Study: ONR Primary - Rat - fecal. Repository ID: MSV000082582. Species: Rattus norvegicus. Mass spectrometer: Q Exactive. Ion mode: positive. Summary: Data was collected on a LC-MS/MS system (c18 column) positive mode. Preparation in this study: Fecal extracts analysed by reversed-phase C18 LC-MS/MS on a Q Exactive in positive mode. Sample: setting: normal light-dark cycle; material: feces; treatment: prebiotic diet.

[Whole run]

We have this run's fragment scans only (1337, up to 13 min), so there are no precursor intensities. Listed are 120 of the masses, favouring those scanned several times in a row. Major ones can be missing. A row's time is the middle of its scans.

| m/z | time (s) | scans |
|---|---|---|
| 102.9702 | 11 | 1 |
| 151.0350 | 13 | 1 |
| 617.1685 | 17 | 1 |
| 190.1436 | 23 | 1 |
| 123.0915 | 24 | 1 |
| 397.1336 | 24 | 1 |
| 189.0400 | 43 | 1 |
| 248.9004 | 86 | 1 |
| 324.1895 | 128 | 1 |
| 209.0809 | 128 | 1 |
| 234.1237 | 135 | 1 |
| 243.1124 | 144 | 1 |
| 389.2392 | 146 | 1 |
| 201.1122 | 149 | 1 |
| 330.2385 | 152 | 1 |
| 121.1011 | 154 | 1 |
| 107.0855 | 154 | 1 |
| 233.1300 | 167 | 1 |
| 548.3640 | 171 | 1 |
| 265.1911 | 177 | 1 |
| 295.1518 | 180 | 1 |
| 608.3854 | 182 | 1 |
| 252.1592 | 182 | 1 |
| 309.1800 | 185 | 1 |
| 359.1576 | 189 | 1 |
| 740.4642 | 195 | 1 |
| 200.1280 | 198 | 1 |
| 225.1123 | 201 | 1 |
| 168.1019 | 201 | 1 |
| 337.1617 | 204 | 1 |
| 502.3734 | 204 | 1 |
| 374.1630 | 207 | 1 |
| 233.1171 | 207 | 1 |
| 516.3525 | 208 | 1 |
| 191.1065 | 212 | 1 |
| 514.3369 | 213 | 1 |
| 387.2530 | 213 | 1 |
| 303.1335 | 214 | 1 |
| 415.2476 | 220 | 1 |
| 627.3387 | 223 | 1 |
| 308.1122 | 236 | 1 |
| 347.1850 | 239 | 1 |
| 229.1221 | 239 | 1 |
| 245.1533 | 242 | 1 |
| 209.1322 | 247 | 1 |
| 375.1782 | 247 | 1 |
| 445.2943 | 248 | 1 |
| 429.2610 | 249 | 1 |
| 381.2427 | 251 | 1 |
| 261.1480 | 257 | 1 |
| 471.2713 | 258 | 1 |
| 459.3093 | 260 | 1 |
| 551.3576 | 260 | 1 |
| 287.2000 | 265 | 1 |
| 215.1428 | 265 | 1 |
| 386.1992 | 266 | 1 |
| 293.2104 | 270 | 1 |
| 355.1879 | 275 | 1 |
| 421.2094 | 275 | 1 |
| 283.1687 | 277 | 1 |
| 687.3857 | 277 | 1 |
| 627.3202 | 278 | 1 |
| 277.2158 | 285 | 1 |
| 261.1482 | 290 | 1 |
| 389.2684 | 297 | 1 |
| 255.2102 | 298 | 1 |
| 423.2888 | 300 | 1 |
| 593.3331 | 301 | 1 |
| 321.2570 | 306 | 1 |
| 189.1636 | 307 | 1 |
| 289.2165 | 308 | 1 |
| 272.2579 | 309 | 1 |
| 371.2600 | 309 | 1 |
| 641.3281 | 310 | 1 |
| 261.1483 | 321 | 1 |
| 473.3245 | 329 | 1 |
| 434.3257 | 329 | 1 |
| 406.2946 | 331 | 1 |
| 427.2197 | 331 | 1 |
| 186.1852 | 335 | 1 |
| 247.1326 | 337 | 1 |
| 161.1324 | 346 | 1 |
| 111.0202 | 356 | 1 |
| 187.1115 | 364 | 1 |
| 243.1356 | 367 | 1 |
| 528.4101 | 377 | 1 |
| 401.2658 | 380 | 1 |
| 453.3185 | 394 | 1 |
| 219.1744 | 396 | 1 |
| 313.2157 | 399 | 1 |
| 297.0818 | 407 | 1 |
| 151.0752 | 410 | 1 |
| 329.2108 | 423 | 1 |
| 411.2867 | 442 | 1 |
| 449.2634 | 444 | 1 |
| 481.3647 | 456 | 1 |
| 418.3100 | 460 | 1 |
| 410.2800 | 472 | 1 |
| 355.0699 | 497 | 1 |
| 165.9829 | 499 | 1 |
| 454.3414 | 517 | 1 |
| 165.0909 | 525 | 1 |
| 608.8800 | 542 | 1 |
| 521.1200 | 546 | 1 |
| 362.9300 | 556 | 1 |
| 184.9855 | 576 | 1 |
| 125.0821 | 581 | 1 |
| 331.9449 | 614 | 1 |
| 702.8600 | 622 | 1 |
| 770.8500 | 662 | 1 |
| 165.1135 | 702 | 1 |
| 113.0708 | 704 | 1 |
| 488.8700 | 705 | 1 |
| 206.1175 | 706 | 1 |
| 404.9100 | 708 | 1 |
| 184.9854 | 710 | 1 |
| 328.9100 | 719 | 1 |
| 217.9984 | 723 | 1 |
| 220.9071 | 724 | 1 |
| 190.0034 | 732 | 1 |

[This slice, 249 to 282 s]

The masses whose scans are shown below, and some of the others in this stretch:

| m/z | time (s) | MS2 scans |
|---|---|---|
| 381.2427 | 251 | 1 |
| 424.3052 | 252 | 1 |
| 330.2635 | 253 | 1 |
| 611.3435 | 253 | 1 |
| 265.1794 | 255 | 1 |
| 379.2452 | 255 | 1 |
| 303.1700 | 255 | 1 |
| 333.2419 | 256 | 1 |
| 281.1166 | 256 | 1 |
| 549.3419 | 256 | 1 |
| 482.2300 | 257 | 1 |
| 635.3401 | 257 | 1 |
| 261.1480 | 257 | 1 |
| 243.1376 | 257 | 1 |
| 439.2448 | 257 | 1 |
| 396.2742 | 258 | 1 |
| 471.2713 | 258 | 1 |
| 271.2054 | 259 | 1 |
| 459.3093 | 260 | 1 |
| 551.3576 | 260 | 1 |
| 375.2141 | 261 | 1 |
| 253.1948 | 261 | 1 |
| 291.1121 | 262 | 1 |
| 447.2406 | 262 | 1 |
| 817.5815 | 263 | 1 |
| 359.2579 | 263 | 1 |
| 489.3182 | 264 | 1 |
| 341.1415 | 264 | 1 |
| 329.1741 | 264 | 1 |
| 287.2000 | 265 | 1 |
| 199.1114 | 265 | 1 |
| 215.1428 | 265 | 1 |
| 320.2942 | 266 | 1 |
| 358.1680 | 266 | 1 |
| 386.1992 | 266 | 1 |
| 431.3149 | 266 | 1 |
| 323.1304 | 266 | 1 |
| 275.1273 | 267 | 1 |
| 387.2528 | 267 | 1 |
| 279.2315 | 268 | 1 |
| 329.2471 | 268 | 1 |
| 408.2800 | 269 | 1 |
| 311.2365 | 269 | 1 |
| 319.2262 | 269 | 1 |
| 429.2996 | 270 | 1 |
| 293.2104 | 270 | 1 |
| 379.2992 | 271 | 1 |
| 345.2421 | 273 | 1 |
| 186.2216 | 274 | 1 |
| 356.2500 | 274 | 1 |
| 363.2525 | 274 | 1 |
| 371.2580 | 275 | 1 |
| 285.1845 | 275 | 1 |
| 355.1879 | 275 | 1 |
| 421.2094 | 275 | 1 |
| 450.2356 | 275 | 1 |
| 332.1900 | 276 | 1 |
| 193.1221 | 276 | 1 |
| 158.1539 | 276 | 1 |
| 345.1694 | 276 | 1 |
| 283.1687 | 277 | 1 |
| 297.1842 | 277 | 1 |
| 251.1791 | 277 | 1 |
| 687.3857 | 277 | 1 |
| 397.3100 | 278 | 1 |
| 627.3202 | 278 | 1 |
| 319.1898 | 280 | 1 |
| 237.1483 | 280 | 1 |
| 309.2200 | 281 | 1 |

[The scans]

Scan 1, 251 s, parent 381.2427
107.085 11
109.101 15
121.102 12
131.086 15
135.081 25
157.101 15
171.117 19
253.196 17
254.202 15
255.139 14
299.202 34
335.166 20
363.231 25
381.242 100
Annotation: Tentative composition C25H33O3+. A better scan would help confirm this.
Peaks:
- 107.085: C8H11+
- 109.101: C8H13+
- 121.102: C9H13+
- 131.086: C10H11+
- 135.081: C9H11O+
- 157.101: C12H13+
- 171.117: C13H15+
- 253.196: C19H25+
- 254.202: C19H26+•
- 255.139: C17H19O2+
- 299.202: C20H27O2+ (C5H6O lost)
- 363.231: C25H31O2+ (H2O lost)
- 381.242: C25H33O3+ precursor

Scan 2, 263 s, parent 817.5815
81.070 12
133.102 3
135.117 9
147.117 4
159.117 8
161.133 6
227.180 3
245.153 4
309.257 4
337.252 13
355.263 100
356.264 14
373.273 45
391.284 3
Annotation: Ion formula C48H81O10+; adduct and structure open. Class: Steroids and steroid derivatives.
Peaks:
- 81.070: C6H9+
- 135.117: C10H15+
- 159.117: C12H15+
- 161.133: C12H17+
- 337.252: C24H33O+
- 355.263: C24H35O2+
- 373.273: C24H37O3+

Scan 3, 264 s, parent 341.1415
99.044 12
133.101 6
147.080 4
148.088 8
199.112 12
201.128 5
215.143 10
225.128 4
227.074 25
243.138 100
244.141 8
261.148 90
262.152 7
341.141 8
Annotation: Ion formula C17H25O5S+; adduct and structure open. This ion alone may not settle the call.
Peaks:
- 99.044: C5H7O2+
- 133.101: C10H13+
- 199.112: C14H15O+
- 201.128: C14H17O+
- 215.143: C15H19O+
- 225.128: C16H17O+
- 227.074: C11H15O3S+
- 243.138: C16H19O2+
- 261.148: C16H21O3+ (CH4O2S lost)
- 341.141: C17H25O5S+ precursor

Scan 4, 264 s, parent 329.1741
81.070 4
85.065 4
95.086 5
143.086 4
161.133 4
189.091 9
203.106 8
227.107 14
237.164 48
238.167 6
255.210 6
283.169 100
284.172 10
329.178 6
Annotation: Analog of Gibberellin A12 (C=C1CC23CC1CCC2C1(C)CCCC(C)(C(=O)O)C1C3C(=O)O); mass difference -4.0313, -H4. Ion C20H25O4+, neutral C20H24O4. The link is tentative.
Peaks:
- 81.070: C6H9+
- 95.086: C7H11+
- 143.086: C11H11+
- 161.133: C12H17+
- 189.091: C12H13O2+
- 227.107: C15H15O2+
- 237.164: C18H21+ (C2H4O4 lost)
- 283.169: C19H23O2+ (CH2O2 lost)
- 329.178: C20H25O4+ precursor

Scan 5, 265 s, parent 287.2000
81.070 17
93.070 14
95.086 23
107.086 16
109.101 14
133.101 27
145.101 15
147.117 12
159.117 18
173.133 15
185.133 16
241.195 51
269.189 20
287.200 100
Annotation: Ion formula C19H27O2+; adduct and structure open.
Peaks:
- 81.070: C6H9+
- 93.070: C7H9+
- 95.086: C7H11+
- 107.086: C8H11+
- 109.101: C8H13+
- 133.101: C10H13+
- 145.101: C11H13+
- 147.117: C11H15+
- 159.117: C12H15+
- 173.133: C13H17+
- 185.133: C14H17+
- 241.195: C18H25+ (CH2O2 lost)
- 269.189: C19H25O+ (H2O lost)
- 287.200: C19H27O2+ precursor

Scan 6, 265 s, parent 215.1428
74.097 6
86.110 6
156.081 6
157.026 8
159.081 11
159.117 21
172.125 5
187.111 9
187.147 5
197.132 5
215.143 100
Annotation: Ion formula C15H19O+; adduct and structure open.
Ranked candidates for C15H18O [M+H]+:
- 2,6,6-trimethyl-2,3,5,7-tetrahydro-s-indacen-1-one, CC1Cc2cc3c(cc2C1=O)CC(C)(C)C3: 14%
- 8-methyltricyclo[7.4.1.01,5]tetradeca-6,10,12-trien-14-one, CC1C=CC2CCCC23C=CC=CC1C3=O: 9%
- 3-(1,1-dimethyl-2,3-dihydroinden-5-yl)-2-methylprop-2-enal, CC(C=O)=Cc1ccc2c(c1)CCC2(C)C: 4%
- other: 73%
Peaks:
- 159.081: C11H11O+ (C4H8 lost)
- 159.117: C12H15+ (C3H4O lost)
- 172.125: C13H16+•
- 187.111: C13H15O+ (C2H4 lost)
- 187.147: C14H19+ (CO lost)
- 215.143: C15H19O+ precursor

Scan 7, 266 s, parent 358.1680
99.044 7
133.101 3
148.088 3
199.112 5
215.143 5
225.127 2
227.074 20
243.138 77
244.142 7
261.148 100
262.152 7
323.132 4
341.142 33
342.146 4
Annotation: Likely formula C17H24O5S ([M+NH4]+, ion C17H28NO5S+).
Peaks:
- 99.044: C5H7O2+
- 199.112: C14H15O+
- 215.143: C15H19O+
- 227.074: C11H15O3S+
- 243.138: C16H19O2+
- 261.148: C16H21O3+
- 341.142: C17H25O5S+ (NH3 lost)

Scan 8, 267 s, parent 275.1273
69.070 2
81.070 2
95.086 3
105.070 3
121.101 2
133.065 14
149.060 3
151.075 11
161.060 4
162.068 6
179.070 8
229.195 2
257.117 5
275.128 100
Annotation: Ion formula C16H19O4+; adduct and structure open.
Peaks:
- 69.070: C5H9+
- 81.070: C6H9+
- 95.086: C7H11+
- 105.070: C8H9+
- 121.101: C9H13+
- 133.065: C9H9O+
- 149.060: C9H9O2+
- 151.075: C9H11O2+
- 161.060: C10H9O2+
- 162.068: C10H10O2+•
- 179.070: C10H11O3+ (C6H8O lost)
- 257.117: C16H17O3+ (H2O lost)
- 275.128: C16H19O4+ precursor

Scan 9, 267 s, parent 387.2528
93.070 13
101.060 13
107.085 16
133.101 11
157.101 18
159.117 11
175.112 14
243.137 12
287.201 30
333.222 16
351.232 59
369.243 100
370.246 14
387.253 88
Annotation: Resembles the [M+H-H2O]+ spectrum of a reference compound (CC(CCC(=O)O)C1CCC2C3CC(=O)C4CC(O)CCC4(C)C3CCC12C, m/z 373.2737); the precursor differs by +O -H2. Ion formula C24H35O4+. Treat the relationship as a lead only.
Peaks:
- 107.085: C8H11+
- 133.101: C10H13+
- 157.101: C12H13+
- 159.117: C12H15+
- 175.112: C12H15O+
- 243.137: C16H19O2+
- 333.222: C24H29O+ (3 H2O lost)
- 351.232: C24H31O2+ (2 H2O lost)
- 369.243: C24H33O3+ (H2O lost)
- 387.253: C24H35O4+ precursor

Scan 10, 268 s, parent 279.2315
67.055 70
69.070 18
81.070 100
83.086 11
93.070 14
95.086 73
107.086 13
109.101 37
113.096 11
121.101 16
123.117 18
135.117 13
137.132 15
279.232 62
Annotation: Ion formula C18H31O2+; adduct and structure open. Class: Fatty Acyls.
Peaks:
- 67.055: C5H7+
- 69.070: C5H9+
- 81.070: C6H9+
- 83.086: C6H11+
- 93.070: C7H9+
- 95.086: C7H11+
- 107.086: C8H11+
- 109.101: C8H13+
- 113.096: C7H13O+
- 121.101: C9H13+
- 123.117: C9H15+
- 135.117: C10H15+
- 137.132: C10H17+
- 279.232: C18H31O2+ precursor

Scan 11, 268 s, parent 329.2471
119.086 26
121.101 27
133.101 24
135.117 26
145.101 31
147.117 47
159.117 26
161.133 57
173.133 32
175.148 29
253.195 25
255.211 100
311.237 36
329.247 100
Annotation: Ion formula C22H33O2+; adduct and structure open. Class: Steroids and steroid derivatives.
Peaks:
- 119.086: C9H11+
- 121.101: C9H13+
- 133.101: C10H13+
- 135.117: C10H15+
- 145.101: C11H13+
- 147.117: C11H15+
- 159.117: C12H15+
- 161.133: C12H17+
- 173.133: C13H17+
- 175.148: C13H19+
- 253.195: C19H25+ (C3H8O2 lost)
- 255.211: C19H27+ (C3H6O2 lost)
- 311.237: C22H31O+ (H2O lost)
- 329.247: C22H33O2+ precursor

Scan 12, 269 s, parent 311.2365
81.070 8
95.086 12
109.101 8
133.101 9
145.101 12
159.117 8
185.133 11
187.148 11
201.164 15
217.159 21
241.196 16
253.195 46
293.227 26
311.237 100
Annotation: Ion formula C22H31O+; adduct and structure open.
Peaks:
- 81.070: C6H9+
- 95.086: C7H11+
- 109.101: C8H13+
- 133.101: C10H13+
- 145.101: C11H13+
- 159.117: C12H15+
- 185.133: C14H17+
- 187.148: C14H19+
- 201.164: C15H21+
- 217.159: C15H21O+ (C7H10 lost)
- 241.196: C18H25+ (C4H6O lost)
- 253.195: C19H25+ (C3H6O lost)
- 293.227: C22H29+ (H2O lost)
- 311.237: C22H31O+ precursor

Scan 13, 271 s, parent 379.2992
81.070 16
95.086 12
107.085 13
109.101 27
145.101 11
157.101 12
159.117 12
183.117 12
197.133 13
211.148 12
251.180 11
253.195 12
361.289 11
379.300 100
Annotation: Likely formula C27H42O3 ([M+H-2H2O]+, ion C27H39O+). Class: Steroids and steroid derivatives.
Peaks:
- 81.070: C6H9+
- 95.086: C7H11+
- 107.085: C8H11+
- 109.101: C8H13+
- 145.101: C11H13+
- 157.101: C12H13+
- 159.117: C12H15+
- 183.117: C14H15+
- 197.133: C15H17+
- 211.148: C16H19+
- 251.180: C19H23+
- 253.195: C19H25+
- 361.289: C27H37+ (H2O lost)
- 379.300: C27H39O+ precursor

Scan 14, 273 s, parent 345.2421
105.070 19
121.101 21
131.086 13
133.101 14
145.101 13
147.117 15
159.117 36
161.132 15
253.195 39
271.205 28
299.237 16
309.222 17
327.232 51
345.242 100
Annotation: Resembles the [M+H-H2O]+ spectrum of a known compound (CC1(C(=O)O)CCCC2(C)C1CCC13CC(CCC21)C1(CO)OC31, m/z 317.2111); the precursor differs by +C2H4. Ion formula C22H33O3+. The link is tentative.
Peaks:
- 105.070: C8H9+
- 121.101: C9H13+
- 131.086: C10H11+
- 133.101: C10H13+
- 145.101: C11H13+
- 147.117: C11H15+
- 159.117: C12H15+
- 161.132: C12H17+
- 253.195: C19H25+ (C3H8O3 lost)
- 271.205: C19H27O+ (C3H6O2 lost)
- 299.237: C21H31O+ (CH2O2 lost)
- 309.222: C22H29O+ (2 H2O lost)
- 327.232: C22H31O2+ (H2O lost)
- 345.242: C22H33O3+ precursor

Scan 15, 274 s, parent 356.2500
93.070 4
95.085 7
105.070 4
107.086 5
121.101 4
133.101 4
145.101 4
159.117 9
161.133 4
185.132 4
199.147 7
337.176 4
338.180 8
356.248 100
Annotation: By mass alone: 145.101 C11H13+, 133.101 C10H13+, 121.101 C9H13+, 107.086 C8H11+, 105.070 C8H9+, 95.085 C7H11+, 93.070 C7H9+.

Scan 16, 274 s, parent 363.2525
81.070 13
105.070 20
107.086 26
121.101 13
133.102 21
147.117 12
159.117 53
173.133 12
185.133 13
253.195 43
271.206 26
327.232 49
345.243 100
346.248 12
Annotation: Likely formula C22H34O4 ([M+H]+, ion C22H35O4+). Class: Steroids and steroid derivatives.
Ranked candidates:
- Dinorhyocholic acid, CC(C(=O)O)C1CCC2C3C(O)C(O)C4CC(O)CCC4(C)C3CCC12C as [M+H-H2O]+: 12%
- CC1C(=O)OC2CC3C4CCC5CC(O)C(O)CC5(C)C4CCC3(C)C21 as [M+H]+: 9%
- CC(C(=O)O)C1CCC2C3CCC4CC(O)CCC4(C)C3C(=O)CC12C as [M+H]+: 8%
- Dinoravicholic acid, CC(C(=O)O)C1C(O)CC2C3C(O)CC4CC(O)CCC4(C)C3CCC21C as [M+H-H2O]+: 7%
- other: 64%
Peaks:
- 81.070: C6H9+
- 105.070: C8H9+
- 107.086: C8H11+
- 121.101: C9H13+
- 133.102: C10H13+
- 147.117: C11H15+
- 159.117: C12H15+
- 173.133: C13H17+
- 185.133: C14H17+
- 253.195: C19H25+
- 271.206: C19H27O+ (C3H8O3 lost)
- 327.232: C22H31O2+ (2 H2O lost)
- 345.243: C22H33O3+ (H2O lost)

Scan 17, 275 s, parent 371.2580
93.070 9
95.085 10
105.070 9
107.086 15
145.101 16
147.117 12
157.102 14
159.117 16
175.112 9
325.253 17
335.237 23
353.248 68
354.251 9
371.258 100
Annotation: Ion formula C24H35O3+; adduct and structure open. Class: Steroids and steroid derivatives.
Peaks:
- 93.070: C7H9+
- 95.085: C7H11+
- 105.070: C8H9+
- 107.086: C8H11+
- 145.101: C11H13+
- 147.117: C11H15+
- 157.102: C12H13+
- 159.117: C12H15+
- 175.112: C12H15O+
- 325.253: C23H33O+ (CH2O2 lost)
- 335.237: C24H31O+ (2 H2O lost)
- 353.248: C24H33O2+ (H2O lost)
- 371.258: C24H35O3+ precursor

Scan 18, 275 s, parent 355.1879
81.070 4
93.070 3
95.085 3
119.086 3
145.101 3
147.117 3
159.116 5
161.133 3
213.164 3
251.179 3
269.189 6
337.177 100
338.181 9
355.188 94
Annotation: Likely formula C20H28O4 ([M+Na]+, ion C20H28NaO4+). Class: Prenol lipids.
Peaks:
- 81.070: C6H9+
- 159.116: C12H15+
- 269.189: C19H25O+ (CH3NaO3 lost)
- 337.177: C20H26NaO3+ (H2O lost)
- 355.188: C20H28NaO4+ precursor

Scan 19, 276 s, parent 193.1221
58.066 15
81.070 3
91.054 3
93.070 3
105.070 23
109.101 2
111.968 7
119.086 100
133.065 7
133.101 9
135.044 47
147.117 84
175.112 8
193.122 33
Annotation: Ion formula C12H17O2+; adduct and structure open.
Peaks:
- 105.070: C8H9+ (C4H8O2 lost)
- 119.086: C9H11+ (C3H6O2 lost)
- 133.065: C9H9O+ (C3H8O lost)
- 133.101: C10H13+ (C2H4O2 lost)
- 135.044: C8H7O2+ (C4H10 lost)
- 147.117: C11H15+ (CH2O2 lost)
- 175.112: C12H15O+ (H2O lost)
- 193.122: C12H17O2+ precursor

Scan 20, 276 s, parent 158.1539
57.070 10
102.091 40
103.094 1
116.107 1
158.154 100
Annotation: Likely formula C9H19NO ([M+H]+, ion C9H20NO+).
Peaks:
- 57.070: C4H9+
- 102.091: C5H12NO+ (C4H8 lost)
- 158.154: C9H20NO+ precursor

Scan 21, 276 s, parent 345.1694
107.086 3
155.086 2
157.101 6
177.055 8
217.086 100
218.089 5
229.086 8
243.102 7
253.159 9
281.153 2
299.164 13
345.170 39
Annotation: Ion formula C20H25O5+; adduct and structure open. Class: Prenol lipids.
Peaks:
- 157.101: C12H13+
- 177.055: C10H9O3+
- 217.086: C13H13O3+
- 229.086: C14H13O3+
- 243.102: C15H15O3+
- 253.159: C18H21O+ (C2H4O4 lost)
- 299.164: C19H23O3+ (CH2O2 lost)
- 345.170: C20H25O5+ precursor

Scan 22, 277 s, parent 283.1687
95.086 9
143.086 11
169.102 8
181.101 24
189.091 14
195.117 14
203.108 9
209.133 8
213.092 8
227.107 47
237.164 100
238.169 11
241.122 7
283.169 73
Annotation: Tentative composition C19H23O2+.
Peaks:
- 95.086: C7H11+
- 143.086: C11H11+
- 169.102: C13H13+
- 181.101: C14H13+
- 189.091: C12H13O2+ (C7H10 lost)
- 195.117: C15H15+ (C4H8O2 lost)
- 203.108: C13H15O2+ (C6H8 lost)
- 209.133: C16H17+ (C3H6O2 lost)
- 227.107: C15H15O2+ (C4H8 lost)
- 237.164: C18H21+ (CH2O2 lost)
- 241.122: C16H17O2+ (C3H6 lost)
- 283.169: C19H23O2+ precursor

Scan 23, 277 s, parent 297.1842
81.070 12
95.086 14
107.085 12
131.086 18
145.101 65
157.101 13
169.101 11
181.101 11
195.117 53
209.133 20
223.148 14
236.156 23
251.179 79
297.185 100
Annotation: Ion formula C20H25O2+; adduct and structure open. Class: Prenol lipids.
Peaks:
- 81.070: C6H9+
- 95.086: C7H11+
- 107.085: C8H11+
- 131.086: C10H11+
- 145.101: C11H13+
- 157.101: C12H13+
- 169.101: C13H13+
- 181.101: C14H13+
- 195.117: C15H15+
- 209.133: C16H17+ (C4H8O2 lost)
- 223.148: C17H19+ (C3H6O2 lost)
- 236.156: C18H20+•
- 251.179: C19H23+ (CH2O2 lost)
- 297.185: C20H25O2+ precursor

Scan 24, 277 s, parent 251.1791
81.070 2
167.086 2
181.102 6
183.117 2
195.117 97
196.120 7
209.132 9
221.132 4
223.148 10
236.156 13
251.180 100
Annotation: Ion formula C19H23+; adduct and structure open.
Peaks:
- 181.102: C14H13+ (C5H10 lost)
- 195.117: C15H15+ (C4H8 lost)
- 209.132: C16H17+ (C3H6 lost)
- 221.132: C17H17+ (C2H6 lost)
- 223.148: C17H19+ (C2H4 lost)
- 236.156: C18H20+•
- 251.180: C19H23+ precursor

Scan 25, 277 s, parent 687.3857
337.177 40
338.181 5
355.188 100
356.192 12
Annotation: Elutes with scan 18, and the two masses fit one molecule, C20H28O4, as [M+Na]+ there and [2M+Na]+ here. That would make the ion C40H56NaO8+.
Peaks:
- 337.177: C20H26NaO3+
- 355.188: C20H28NaO4+

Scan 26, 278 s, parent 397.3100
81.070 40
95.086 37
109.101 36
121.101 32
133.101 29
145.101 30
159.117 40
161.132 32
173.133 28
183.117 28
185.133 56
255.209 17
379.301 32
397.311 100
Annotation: Ion formula C27H41O2+; adduct and structure open. Class: Steroids and steroid derivatives.
Peaks:
- 81.070: C6H9+
- 95.086: C7H11+
- 109.101: C8H13+
- 121.101: C9H13+
- 133.101: C10H13+
- 145.101: C11H13+
- 159.117: C12H15+
- 161.132: C12H17+
- 173.133: C13H17+
- 183.117: C14H15+
- 185.133: C14H17+
- 379.301: C27H39O+ (H2O lost)
- 397.311: C27H41O2+ precursor

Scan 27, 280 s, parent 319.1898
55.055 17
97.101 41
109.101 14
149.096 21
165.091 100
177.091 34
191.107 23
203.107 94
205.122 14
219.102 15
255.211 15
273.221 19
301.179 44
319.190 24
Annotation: Ion formula C19H27O4+; adduct and structure open.
Peaks:
- 55.055: C4H7+
- 97.101: C7H13+
- 109.101: C8H13+
- 149.096: C10H13O+
- 165.091: C10H13O2+
- 177.091: C11H13O2+
- 191.107: C12H15O2+
- 203.107: C13H15O2+
- 205.122: C13H17O2+
- 219.102: C13H15O3+
- 301.179: C19H25O3+ (H2O lost)
- 319.190: C19H27O4+ precursor

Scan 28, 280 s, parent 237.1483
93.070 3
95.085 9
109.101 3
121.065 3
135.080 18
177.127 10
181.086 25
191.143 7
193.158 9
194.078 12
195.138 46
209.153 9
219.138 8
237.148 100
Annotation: Ion formula C14H21O3+; adduct and structure open.
Peaks:
- 93.070: C7H9+
- 95.085: C7H11+
- 109.101: C8H13+
- 121.065: C8H9O+
- 135.080: C9H11O+
- 177.127: C12H17O+ (C2H4O2 lost)
- 181.086: C10H13O3+ (C4H8 lost)
- 191.143: C13H19O+ (CH2O2 lost)
- 193.158: C13H21O+ (CO2 lost)
- 195.138: C12H19O2+ (C2H2O lost)
- 209.153: C13H21O2+ (CO lost)
- 219.138: C14H19O2+ (H2O lost)
- 237.148: C14H21O3+ precursor

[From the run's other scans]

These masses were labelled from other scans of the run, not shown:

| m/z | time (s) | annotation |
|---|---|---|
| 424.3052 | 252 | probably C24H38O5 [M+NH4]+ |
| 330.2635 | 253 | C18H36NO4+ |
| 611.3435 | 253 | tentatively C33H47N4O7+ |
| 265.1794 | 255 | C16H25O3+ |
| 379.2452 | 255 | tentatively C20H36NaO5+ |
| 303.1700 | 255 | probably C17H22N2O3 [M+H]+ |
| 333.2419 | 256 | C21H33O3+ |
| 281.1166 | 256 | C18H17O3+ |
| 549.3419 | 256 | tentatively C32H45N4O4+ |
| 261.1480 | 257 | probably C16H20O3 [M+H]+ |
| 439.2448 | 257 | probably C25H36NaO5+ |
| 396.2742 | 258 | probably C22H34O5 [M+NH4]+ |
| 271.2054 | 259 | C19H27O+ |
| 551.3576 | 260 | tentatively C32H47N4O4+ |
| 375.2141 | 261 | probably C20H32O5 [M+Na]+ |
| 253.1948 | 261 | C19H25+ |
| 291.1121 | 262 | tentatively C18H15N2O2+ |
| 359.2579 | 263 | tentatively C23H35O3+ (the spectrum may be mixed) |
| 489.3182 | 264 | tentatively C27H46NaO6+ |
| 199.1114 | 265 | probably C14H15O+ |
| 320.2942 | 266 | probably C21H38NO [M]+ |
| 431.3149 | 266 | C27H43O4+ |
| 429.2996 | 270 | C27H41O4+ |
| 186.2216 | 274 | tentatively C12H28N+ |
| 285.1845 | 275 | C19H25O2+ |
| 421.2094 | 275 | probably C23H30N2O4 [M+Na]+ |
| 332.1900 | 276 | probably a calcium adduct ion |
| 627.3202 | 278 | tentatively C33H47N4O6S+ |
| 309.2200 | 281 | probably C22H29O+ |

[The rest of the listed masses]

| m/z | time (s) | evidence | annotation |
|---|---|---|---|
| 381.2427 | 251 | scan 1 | tentatively C25H33O3+ |
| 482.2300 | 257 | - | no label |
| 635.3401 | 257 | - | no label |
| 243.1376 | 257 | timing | probably [M+H-H2O]+ of the molecule that gives 261.1480 (C16H20O3) |
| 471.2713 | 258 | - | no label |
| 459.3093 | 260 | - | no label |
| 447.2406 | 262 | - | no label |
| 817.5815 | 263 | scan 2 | C48H81O10+ |
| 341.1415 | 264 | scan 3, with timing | probably [M+H]+ of the molecule that gives 358.1680 (C17H24O5S) |
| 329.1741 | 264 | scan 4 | C20H25O4+ |
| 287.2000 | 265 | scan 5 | C19H27O2+ |
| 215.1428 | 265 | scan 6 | C15H19O+ |
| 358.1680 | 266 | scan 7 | probably C17H24O5S [M+NH4]+ |
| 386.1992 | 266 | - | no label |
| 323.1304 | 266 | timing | probably [M+H-H2O]+ of the molecule that gives 358.1680 (C17H24O5S) |
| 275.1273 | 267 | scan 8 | C16H19O4+ |
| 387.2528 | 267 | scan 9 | C24H35O4+ |
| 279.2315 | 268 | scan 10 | C18H31O2+ |
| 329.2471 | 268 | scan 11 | C22H33O2+ |
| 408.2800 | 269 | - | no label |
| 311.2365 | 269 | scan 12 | C22H31O+ |
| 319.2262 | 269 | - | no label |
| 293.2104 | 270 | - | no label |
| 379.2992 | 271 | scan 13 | probably C27H42O3 [M+H-2H2O]+ |
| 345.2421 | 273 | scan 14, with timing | probably [M+H-H2O]+ of the molecule that gives 363.2525 (C22H34O4) |
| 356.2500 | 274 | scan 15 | no label |
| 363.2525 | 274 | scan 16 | probably C22H34O4 [M+H]+ |
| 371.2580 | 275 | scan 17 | C24H35O3+ |
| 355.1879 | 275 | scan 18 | probably C20H28O4 [M+Na]+ |
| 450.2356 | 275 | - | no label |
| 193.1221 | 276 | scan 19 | C12H17O2+ |
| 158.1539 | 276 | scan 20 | probably C9H19NO [M+H]+ |
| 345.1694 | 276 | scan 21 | C20H25O5+ |
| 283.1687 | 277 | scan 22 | tentatively C19H23O2+ |
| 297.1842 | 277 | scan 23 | C20H25O2+ |
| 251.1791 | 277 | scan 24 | C19H23+ |
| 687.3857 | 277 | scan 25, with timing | probably [2M+Na]+ of the molecule that gives 355.1879 (C20H28O4) |
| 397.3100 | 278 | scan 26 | C27H41O2+ |
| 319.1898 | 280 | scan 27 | C19H27O4+ |
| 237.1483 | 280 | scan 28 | C14H21O3+ |

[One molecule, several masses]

- At 257 s, 2 masses probably come from one molecule, C16H20O3: 261.1480 [M+H]+ and 243.1376 [M+H-H2O]+.
- At 266 s, 3 masses probably come from one molecule, C17H24O5S: 358.1680 [M+NH4]+, 341.1415 [M+H]+ and 323.1304 [M+H-H2O]+.
- At 274 s, 2 masses probably come from one molecule, C22H34O4: 363.2525 [M+H]+ and 345.2421 [M+H-H2O]+.
- At 275 s, 2 masses probably come from one molecule, C20H28O4: 355.1879 [M+Na]+ and 687.3857 [2M+Na]+.